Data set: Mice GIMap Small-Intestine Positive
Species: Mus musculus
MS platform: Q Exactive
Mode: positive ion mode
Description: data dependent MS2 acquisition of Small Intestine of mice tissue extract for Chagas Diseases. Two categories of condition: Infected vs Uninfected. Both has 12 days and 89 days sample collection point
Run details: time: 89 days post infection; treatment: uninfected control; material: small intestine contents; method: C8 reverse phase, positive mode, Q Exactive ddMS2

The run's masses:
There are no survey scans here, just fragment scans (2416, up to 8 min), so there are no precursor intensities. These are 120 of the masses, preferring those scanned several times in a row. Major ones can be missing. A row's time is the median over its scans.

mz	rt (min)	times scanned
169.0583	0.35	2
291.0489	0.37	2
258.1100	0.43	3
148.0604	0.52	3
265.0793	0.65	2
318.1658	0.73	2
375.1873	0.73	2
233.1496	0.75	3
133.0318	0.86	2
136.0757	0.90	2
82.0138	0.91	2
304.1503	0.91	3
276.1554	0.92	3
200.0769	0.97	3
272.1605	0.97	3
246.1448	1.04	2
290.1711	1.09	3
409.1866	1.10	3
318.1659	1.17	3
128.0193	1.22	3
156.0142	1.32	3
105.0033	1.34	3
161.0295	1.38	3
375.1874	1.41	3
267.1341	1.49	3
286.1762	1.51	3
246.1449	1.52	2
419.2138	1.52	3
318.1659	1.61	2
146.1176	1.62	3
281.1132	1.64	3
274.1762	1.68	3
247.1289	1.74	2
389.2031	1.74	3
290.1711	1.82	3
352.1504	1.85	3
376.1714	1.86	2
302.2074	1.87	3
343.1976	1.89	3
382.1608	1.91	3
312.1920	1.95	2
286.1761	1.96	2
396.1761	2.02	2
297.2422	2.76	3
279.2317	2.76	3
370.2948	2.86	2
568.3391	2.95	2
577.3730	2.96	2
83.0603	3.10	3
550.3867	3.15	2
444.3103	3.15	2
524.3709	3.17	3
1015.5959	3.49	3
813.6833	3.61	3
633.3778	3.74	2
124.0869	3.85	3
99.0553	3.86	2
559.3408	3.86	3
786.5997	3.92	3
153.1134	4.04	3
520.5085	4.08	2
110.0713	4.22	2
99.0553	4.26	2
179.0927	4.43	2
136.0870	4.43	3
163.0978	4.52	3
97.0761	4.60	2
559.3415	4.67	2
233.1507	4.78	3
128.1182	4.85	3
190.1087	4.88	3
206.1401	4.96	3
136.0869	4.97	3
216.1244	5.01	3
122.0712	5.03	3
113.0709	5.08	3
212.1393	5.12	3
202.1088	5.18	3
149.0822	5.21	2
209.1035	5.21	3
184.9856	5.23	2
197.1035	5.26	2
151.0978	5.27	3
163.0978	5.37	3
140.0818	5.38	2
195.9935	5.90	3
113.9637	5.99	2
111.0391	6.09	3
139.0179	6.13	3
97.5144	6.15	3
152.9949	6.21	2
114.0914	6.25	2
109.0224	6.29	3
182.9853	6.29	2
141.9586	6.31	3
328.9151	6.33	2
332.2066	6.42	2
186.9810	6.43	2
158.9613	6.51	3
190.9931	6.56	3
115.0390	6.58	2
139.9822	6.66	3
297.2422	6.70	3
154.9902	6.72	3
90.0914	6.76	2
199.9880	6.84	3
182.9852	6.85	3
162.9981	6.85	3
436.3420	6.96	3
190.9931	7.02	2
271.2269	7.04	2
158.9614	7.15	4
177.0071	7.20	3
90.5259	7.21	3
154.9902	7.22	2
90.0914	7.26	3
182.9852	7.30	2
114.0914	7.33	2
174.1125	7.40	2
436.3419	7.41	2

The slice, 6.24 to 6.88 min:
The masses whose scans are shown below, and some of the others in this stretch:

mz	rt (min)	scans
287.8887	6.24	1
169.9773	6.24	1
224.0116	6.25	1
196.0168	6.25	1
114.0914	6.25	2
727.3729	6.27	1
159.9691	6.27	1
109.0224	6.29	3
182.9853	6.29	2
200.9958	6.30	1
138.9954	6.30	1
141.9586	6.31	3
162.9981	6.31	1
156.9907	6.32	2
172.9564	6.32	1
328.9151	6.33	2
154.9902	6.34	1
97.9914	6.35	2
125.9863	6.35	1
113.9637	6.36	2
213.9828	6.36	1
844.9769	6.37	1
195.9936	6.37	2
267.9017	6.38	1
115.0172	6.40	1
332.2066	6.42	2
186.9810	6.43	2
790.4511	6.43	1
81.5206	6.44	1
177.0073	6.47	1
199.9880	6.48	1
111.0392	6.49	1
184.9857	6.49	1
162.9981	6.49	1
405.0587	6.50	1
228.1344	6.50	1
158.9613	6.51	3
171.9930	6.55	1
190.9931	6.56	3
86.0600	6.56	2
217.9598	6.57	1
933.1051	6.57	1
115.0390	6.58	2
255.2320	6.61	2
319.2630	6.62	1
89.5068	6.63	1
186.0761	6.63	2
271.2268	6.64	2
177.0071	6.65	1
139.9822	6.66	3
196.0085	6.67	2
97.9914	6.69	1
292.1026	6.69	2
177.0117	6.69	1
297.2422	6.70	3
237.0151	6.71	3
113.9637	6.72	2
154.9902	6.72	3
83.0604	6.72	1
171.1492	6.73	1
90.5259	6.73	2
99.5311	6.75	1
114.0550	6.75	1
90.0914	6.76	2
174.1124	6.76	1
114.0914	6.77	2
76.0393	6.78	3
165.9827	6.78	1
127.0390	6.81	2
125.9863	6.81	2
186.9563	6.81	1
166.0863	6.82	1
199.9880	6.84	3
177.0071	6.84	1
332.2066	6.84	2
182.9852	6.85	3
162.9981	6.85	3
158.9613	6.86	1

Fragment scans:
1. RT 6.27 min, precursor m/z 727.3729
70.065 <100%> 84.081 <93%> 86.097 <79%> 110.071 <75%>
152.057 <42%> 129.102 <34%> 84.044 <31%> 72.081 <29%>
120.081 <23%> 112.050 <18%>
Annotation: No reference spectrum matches. No confident formula. Low-mass fragments fit 129.102 C6H13N2O+, 120.081 C8H10N+, 112.050 C4H6N3O+, 110.071 C5H8N3+, 86.097 C5H12N+, 84.081 C5H10N+, 84.044 C4H6NO+, 72.081 C4H10N+, 70.065 C4H8N+. Possible markers: 120.081 (phenylalanine immonium), 110.071 (histidine immonium), 86.097 (leucine or isoleucine immonium).

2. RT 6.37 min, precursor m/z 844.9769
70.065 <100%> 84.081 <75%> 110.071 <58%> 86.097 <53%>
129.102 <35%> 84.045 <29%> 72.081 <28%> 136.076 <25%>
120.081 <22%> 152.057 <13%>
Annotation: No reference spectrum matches. No confident formula. Low-mass fragments fit 136.076 C8H10NO+, 129.102 C6H13N2O+, 120.081 C8H10N+, 110.071 C5H8N3+, 86.097 C5H12N+, 84.081 C5H10N+, 84.045 C4H6NO+, 72.081 C4H10N+, 70.065 C4H8N+. Possible markers: 136.076 (tyrosine immonium), 120.081 (phenylalanine immonium), 110.071 (histidine immonium).

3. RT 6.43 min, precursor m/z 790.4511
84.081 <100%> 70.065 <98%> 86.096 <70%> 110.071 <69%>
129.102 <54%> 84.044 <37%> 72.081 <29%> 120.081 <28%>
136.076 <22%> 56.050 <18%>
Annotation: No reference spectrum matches. No confident formula. Low-mass fragments fit 136.076 C8H10NO+, 129.102 C6H13N2O+, 120.081 C8H10N+, 110.071 C5H8N3+, 86.096 C5H12N+, 84.081 C5H10N+, 84.044 C4H6NO+, 72.081 C4H10N+, 70.065 C4H8N+, 56.050 C3H6N+. Possible markers: 136.076 (tyrosine immonium), 120.081 (phenylalanine immonium), 110.071 (histidine immonium).

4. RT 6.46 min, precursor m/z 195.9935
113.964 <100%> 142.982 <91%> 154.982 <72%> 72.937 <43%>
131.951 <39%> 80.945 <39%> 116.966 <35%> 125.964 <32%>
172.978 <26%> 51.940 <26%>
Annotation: Reads as inorganic or metal-containing ion. Confidence 0.80.

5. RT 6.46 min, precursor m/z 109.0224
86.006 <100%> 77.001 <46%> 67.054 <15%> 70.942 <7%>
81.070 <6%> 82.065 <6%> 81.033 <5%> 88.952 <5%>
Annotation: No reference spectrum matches. No confident formula.

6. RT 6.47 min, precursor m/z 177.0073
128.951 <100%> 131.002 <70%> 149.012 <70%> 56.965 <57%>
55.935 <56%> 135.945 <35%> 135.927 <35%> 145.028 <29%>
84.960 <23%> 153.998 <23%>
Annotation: Reads as inorganic or metal-containing ion. Confidence 0.80.

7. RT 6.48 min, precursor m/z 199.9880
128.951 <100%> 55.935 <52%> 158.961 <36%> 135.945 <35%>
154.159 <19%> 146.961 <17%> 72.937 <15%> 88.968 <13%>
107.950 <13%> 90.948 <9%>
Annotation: Reads as inorganic or metal-containing ion. Confidence 0.80.

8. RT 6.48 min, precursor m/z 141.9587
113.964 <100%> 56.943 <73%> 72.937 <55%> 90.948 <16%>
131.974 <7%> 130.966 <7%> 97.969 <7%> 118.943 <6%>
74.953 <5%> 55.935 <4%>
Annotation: Reads as inorganic or metal-containing ion. Confidence 0.80.

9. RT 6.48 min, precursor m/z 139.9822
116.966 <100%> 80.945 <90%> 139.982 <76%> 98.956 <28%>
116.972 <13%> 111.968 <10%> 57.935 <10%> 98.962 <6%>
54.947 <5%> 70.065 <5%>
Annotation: Reads as inorganic or metal-containing ion. Confidence 0.80.

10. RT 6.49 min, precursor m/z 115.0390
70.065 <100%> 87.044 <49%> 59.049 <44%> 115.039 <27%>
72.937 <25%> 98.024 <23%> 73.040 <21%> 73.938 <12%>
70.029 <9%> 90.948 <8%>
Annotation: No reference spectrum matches. No confident formula. Neutral losses: CO to 87.044. Low-mass fragments fit 87.044 C4H7O2+, 73.040 C2H5N2O+, 70.029 C3H4NO+, 59.049 C3H7O+.

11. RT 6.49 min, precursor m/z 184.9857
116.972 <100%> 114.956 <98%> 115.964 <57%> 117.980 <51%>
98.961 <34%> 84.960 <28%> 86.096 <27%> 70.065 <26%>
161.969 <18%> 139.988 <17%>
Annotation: Reads as inorganic or metal-containing ion. Confidence 0.80.

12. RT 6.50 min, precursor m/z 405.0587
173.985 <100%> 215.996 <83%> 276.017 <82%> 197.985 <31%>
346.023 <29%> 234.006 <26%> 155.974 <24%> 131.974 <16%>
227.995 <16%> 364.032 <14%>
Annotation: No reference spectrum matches. No confident formula. Neutral losses: C5H7NO3 to 276.017.

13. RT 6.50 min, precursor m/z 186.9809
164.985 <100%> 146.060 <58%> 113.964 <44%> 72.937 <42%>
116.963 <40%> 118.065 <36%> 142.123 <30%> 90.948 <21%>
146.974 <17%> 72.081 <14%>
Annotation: Reads as inorganic or metal-containing ion. A better scan would help confirm this. Confidence 0.78.

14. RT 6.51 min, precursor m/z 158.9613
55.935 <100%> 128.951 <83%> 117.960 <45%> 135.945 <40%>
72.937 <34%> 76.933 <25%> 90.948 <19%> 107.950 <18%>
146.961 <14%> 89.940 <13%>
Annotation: Reads as salt cluster ion. Confidence 0.80.

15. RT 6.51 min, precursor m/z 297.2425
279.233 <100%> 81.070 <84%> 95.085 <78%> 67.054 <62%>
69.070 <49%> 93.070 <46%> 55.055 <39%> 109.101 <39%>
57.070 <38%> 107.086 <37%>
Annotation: Tentatively the lipid FA 18:1;O2 (C18H34O4, [M+H-H2O]+). Confidence 0.53.
Peaks: 55.055 C4H7+ | 57.070 C4H9+ | 67.054 C5H7+ | 69.070 C5H9+ | 81.070 C6H9+ | 93.070 C7H9+ | 95.085 C7H11+ | 107.086 C8H11+ | 109.101 C8H13+ | 279.233 C18H31O2+ (loss of H2O)

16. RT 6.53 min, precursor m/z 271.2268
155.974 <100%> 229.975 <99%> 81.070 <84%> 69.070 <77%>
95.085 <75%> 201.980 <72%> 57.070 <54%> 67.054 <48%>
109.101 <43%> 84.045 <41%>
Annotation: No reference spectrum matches. No confident formula. Low-mass fragments fit 109.101 C8H13+, 95.085 C7H11+, 81.070 C6H9+, 69.070 C5H9+, 67.054 C5H7+, 57.070 C4H9+.

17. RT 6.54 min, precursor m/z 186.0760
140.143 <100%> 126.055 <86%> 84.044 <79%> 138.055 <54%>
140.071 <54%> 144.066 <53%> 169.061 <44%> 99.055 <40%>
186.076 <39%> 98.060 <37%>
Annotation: Composition C8H12NO4+; not identified further. Confidence 1.00.
Structure candidates, most likely first: CC(=O)NC1C2OCC(O2)C(O)C1O as [M+H-H2O]+ (8%) | N-Acetyl-D-Mannosamine, CC(=O)NC(C=O)C(O)C(O)C(O)CO as [M+H-2H2O]+ (3%) | not listed (89%)
Peaks: 84.044 C4H6NO+ | 98.060 C5H8NO+ (loss of C3H4O3) | 126.055 C6H8NO2+ (loss of C2H4O2) | 138.055 C7H8NO2+ (loss of CH4O2) | 140.071 C7H10NO2+ (loss of CH2O2) | 144.066 C6H10NO3+ (loss of C2H2O) | 186.076 C8H12NO4+ precursor

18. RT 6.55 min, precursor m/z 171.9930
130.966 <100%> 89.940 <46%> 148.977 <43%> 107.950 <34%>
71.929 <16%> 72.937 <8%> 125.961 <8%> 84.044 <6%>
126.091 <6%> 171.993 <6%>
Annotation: Reads as inorganic or metal-containing ion. Confidence 0.80.

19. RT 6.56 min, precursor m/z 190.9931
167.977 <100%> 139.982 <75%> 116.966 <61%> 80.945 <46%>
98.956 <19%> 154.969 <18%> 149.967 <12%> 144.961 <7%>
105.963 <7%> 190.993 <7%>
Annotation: Reads as inorganic or metal-containing ion. Confidence 0.80.

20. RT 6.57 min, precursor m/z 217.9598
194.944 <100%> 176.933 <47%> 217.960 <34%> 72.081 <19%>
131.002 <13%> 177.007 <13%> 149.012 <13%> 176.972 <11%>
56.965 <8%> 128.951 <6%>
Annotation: Reads as salt cluster ion (C4H7NO3NaK2+). Confidence 0.97.

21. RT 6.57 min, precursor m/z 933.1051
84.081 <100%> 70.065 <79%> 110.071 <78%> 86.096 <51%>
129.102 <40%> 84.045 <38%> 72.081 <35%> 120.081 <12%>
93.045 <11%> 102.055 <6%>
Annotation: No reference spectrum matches. No confident formula. Low-mass fragments fit 129.102 C6H13N2O+, 120.081 C8H10N+, 110.071 C5H8N3+, 102.055 C4H8NO2+, 93.045 C5H5N2+, 86.096 C5H12N+, 84.081 C5H10N+, 84.045 C4H6NO+, 72.081 C4H10N+, 70.065 C4H8N+. Possible markers: 110.071 (histidine immonium), 86.096 (leucine or isoleucine immonium), 84.081 (lysine or pipecolate immonium).

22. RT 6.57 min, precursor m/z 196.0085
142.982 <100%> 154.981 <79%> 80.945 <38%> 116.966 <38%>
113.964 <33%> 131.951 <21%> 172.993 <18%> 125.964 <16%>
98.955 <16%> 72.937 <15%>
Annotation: Reads as inorganic or metal-containing ion. Confidence 0.80.

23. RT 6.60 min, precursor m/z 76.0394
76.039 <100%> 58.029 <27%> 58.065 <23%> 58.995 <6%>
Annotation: Ion C2H6NO2+, likely [M+H]+ of C2H5NO2; structure open.

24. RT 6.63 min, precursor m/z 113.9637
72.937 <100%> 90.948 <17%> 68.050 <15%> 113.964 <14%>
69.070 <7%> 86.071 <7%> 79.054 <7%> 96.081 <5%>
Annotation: Reads as iron adduct ion (FeC2H4NO+). Confidence 0.97.

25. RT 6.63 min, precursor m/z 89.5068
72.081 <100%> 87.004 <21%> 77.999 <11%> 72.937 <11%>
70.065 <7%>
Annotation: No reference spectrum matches. No confident formula.

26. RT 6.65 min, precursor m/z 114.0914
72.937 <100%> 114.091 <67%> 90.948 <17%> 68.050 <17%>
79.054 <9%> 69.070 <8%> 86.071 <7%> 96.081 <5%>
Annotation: Ion C6H12NO+, likely [M+H]+ of C6H11NO; structure open.

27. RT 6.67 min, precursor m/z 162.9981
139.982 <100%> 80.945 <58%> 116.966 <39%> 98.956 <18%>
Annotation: Reads as inorganic or metal-containing ion. Confidence 0.80.

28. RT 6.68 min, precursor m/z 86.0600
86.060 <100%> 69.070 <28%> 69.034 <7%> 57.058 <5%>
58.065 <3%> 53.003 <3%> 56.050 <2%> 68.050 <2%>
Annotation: Ion C4H8NO+, likely [M+H]+ of C4H7NO; structure open.

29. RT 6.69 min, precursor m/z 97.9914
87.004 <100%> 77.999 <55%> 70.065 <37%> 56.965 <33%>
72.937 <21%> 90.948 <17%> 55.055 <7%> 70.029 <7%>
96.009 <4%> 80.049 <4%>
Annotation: Reads as magnesium adduct ion (MgC2H4NS+). Confidence 0.91.

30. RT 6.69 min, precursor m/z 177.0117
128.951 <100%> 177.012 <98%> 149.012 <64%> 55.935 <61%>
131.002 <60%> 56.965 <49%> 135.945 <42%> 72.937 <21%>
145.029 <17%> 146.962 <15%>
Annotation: Composition C8H5N2OS+; not identified further. Possibly formed in the source. Much of the strong signal is not assigned to this ion.

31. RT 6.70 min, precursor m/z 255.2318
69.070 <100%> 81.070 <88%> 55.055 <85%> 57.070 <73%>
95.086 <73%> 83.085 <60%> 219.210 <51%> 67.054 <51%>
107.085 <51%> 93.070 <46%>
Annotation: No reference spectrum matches. No confident formula. Neutral losses: 2 H2O to 219.210. Low-mass fragments fit 95.086 C7H11+, 83.085 C6H11+, 81.070 C6H9+, 69.070 C5H9+, 67.054 C5H7+, 57.070 C4H9+, 55.055 C4H7+.

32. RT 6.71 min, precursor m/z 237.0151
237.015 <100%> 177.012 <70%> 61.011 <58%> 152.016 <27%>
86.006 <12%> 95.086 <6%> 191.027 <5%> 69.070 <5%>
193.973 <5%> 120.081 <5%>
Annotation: Tentatively 2-(4,5-dihydro-1,3-thiazol-2-yl)-1,3-benzothiazol-6-ol, Oc1ccc2nc(C3=NCCS3)sc2c1 (C10H8N2OS2, [M+H]+). Confidence 0.52.
Structure candidates for C10H8N2OS2 [M+H]+, most likely first: 2-(4,5-dihydro-1,3-thiazol-2-yl)-1,3-benzothiazol-6-ol, Oc1ccc2nc(C3=NCCS3)sc2c1 (52%) | 2-(4,5-dihydro-1,3-thiazol-2-yl)-1,2-benzothiazol-3-one, O=c1c2ccccc2sn1C1=NCCS1 (4%) | 2-(4,5-dihydro-1,3-thiazol-2-yl)-1,3-benzothiazol-4-ol, Oc1cccc2sc(C3=NCCS3)nc12 (4%) | not listed (40%)
Peaks: 61.011 C2H5S+ | 86.006 C3H4NS+ | 152.016 C7H6NOS+ (loss of C3H3NS) | 177.012 C8H5N2OS+ (loss of C2H4S) | 191.027 C9H7N2OS+ (loss of CH2S) | 237.015 C10H9N2OS2+ precursor

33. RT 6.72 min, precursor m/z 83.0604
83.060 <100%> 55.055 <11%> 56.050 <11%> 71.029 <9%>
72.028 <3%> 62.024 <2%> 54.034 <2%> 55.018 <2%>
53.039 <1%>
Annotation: Ion C4H7N2+, likely [M+H]+ of C4H6N2; structure open.

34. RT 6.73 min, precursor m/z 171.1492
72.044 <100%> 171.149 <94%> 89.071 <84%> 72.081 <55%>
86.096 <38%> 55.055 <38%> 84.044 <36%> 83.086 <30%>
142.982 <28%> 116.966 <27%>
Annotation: Ion C9H19N2O+, likely [M+H]+ of C9H18N2O; structure open. Confidence 0.87.
Structure candidates for C9H18N2O [M+H]+, most likely first: 3-Cyclohexyl-1,1-dimethylurea, CN(C)C(=O)NC1CCCCC1 (14%) | [(E)-hex-2-enyl] N,N-dimethylcarbamimidate, CCCC=CCOC(=N)N(C)C (4%) | not listed (82%)
Peaks: 55.055 C4H7+ | 72.044 C3H6NO+ (loss of C6H13N) | 72.081 C4H10N+ (loss of C5H9NO) | 83.086 C6H11+ (loss of C3H8N2O) | 84.044 C4H6NO+ (loss of C5H13N) | 86.096 C5H12N+ (loss of C4H7NO) | 89.071 C3H9N2O+ (loss of C6H10) | 171.149 C9H19N2O+ precursor

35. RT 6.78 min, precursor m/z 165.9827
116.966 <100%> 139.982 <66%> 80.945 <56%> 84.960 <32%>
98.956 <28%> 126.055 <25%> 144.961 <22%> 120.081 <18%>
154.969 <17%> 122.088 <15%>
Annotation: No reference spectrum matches. No confident formula.

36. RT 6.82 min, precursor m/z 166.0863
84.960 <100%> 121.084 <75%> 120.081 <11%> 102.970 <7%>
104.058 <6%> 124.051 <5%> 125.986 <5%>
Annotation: Tentative composition C9H12NO2+. Much of the strong signal is not assigned to this ion.

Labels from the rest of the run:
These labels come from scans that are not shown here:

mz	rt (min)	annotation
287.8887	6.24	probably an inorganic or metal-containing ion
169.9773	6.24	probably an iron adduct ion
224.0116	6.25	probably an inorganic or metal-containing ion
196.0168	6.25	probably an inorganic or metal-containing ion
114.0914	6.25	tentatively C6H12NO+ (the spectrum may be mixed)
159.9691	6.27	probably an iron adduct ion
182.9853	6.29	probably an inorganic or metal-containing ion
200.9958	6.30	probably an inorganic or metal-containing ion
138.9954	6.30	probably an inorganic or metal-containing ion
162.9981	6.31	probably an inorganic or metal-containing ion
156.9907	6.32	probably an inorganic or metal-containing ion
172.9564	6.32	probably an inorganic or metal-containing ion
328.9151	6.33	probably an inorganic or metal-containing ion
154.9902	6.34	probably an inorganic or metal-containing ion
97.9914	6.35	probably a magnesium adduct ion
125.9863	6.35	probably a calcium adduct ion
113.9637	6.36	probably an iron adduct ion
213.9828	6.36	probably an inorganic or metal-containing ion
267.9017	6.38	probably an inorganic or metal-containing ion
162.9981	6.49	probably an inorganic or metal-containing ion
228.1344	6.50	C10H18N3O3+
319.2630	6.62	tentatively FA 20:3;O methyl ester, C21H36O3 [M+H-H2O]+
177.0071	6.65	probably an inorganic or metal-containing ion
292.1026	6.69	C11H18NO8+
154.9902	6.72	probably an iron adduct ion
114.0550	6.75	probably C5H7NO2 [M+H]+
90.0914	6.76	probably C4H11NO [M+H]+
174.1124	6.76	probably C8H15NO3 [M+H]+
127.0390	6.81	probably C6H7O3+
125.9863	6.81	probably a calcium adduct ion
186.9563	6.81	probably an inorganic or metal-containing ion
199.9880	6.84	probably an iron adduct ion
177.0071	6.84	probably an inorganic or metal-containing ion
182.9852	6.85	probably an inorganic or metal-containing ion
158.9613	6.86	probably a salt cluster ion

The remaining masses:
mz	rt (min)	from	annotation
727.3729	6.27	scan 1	no label
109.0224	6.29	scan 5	no label
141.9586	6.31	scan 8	probably an inorganic or metal-containing ion
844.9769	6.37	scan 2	no label
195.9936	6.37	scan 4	probably an inorganic or metal-containing ion
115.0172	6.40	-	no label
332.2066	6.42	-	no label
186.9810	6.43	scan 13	probably an inorganic or metal-containing ion
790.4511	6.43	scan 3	no label
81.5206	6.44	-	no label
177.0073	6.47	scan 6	probably an inorganic or metal-containing ion
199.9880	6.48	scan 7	probably an inorganic or metal-containing ion
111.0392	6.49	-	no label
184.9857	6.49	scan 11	probably an inorganic or metal-containing ion
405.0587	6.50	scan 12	no label
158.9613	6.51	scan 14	probably a salt cluster ion
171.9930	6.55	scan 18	probably an inorganic or metal-containing ion
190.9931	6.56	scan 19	probably an inorganic or metal-containing ion
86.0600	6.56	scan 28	probably C4H7NO [M+H]+
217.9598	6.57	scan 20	probably a salt cluster ion
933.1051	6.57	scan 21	no label
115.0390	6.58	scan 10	no label
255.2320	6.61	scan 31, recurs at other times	no label (perhaps background, or a peak's tail)
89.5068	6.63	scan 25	no label
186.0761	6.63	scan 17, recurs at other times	C8H12NO4+ (perhaps background, or a peak's tail)
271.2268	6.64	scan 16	no label
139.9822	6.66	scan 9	probably an inorganic or metal-containing ion
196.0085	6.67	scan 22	probably an inorganic or metal-containing ion
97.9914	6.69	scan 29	probably a magnesium adduct ion
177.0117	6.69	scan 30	probably C8H5N2OS+ (the spectrum may be mixed)
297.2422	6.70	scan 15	tentatively FA 18:1;O2, C18H34O4 [M+H-H2O]+
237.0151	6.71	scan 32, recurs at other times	tentatively 2-(4,5-dihydro-1,3-thiazol-2-yl)-1,3-benzothiazol-6-ol, C10H8N2OS2 [M+H]+ (perhaps background, or a peak's tail)
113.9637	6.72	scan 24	probably an iron adduct ion
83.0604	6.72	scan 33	probably C4H6N2 [M+H]+
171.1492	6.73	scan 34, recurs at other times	probably C9H18N2O [M+H]+ (perhaps background, or a peak's tail)
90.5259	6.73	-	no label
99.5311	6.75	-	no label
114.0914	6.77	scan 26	probably C6H11NO [M+H]+
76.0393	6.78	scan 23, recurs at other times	probably C2H5NO2 [M+H]+ (perhaps background, or a peak's tail)
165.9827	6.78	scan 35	no label
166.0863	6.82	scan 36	tentatively C9H12NO2+ (the spectrum may be mixed)
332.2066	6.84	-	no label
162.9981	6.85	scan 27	probably an inorganic or metal-containing ion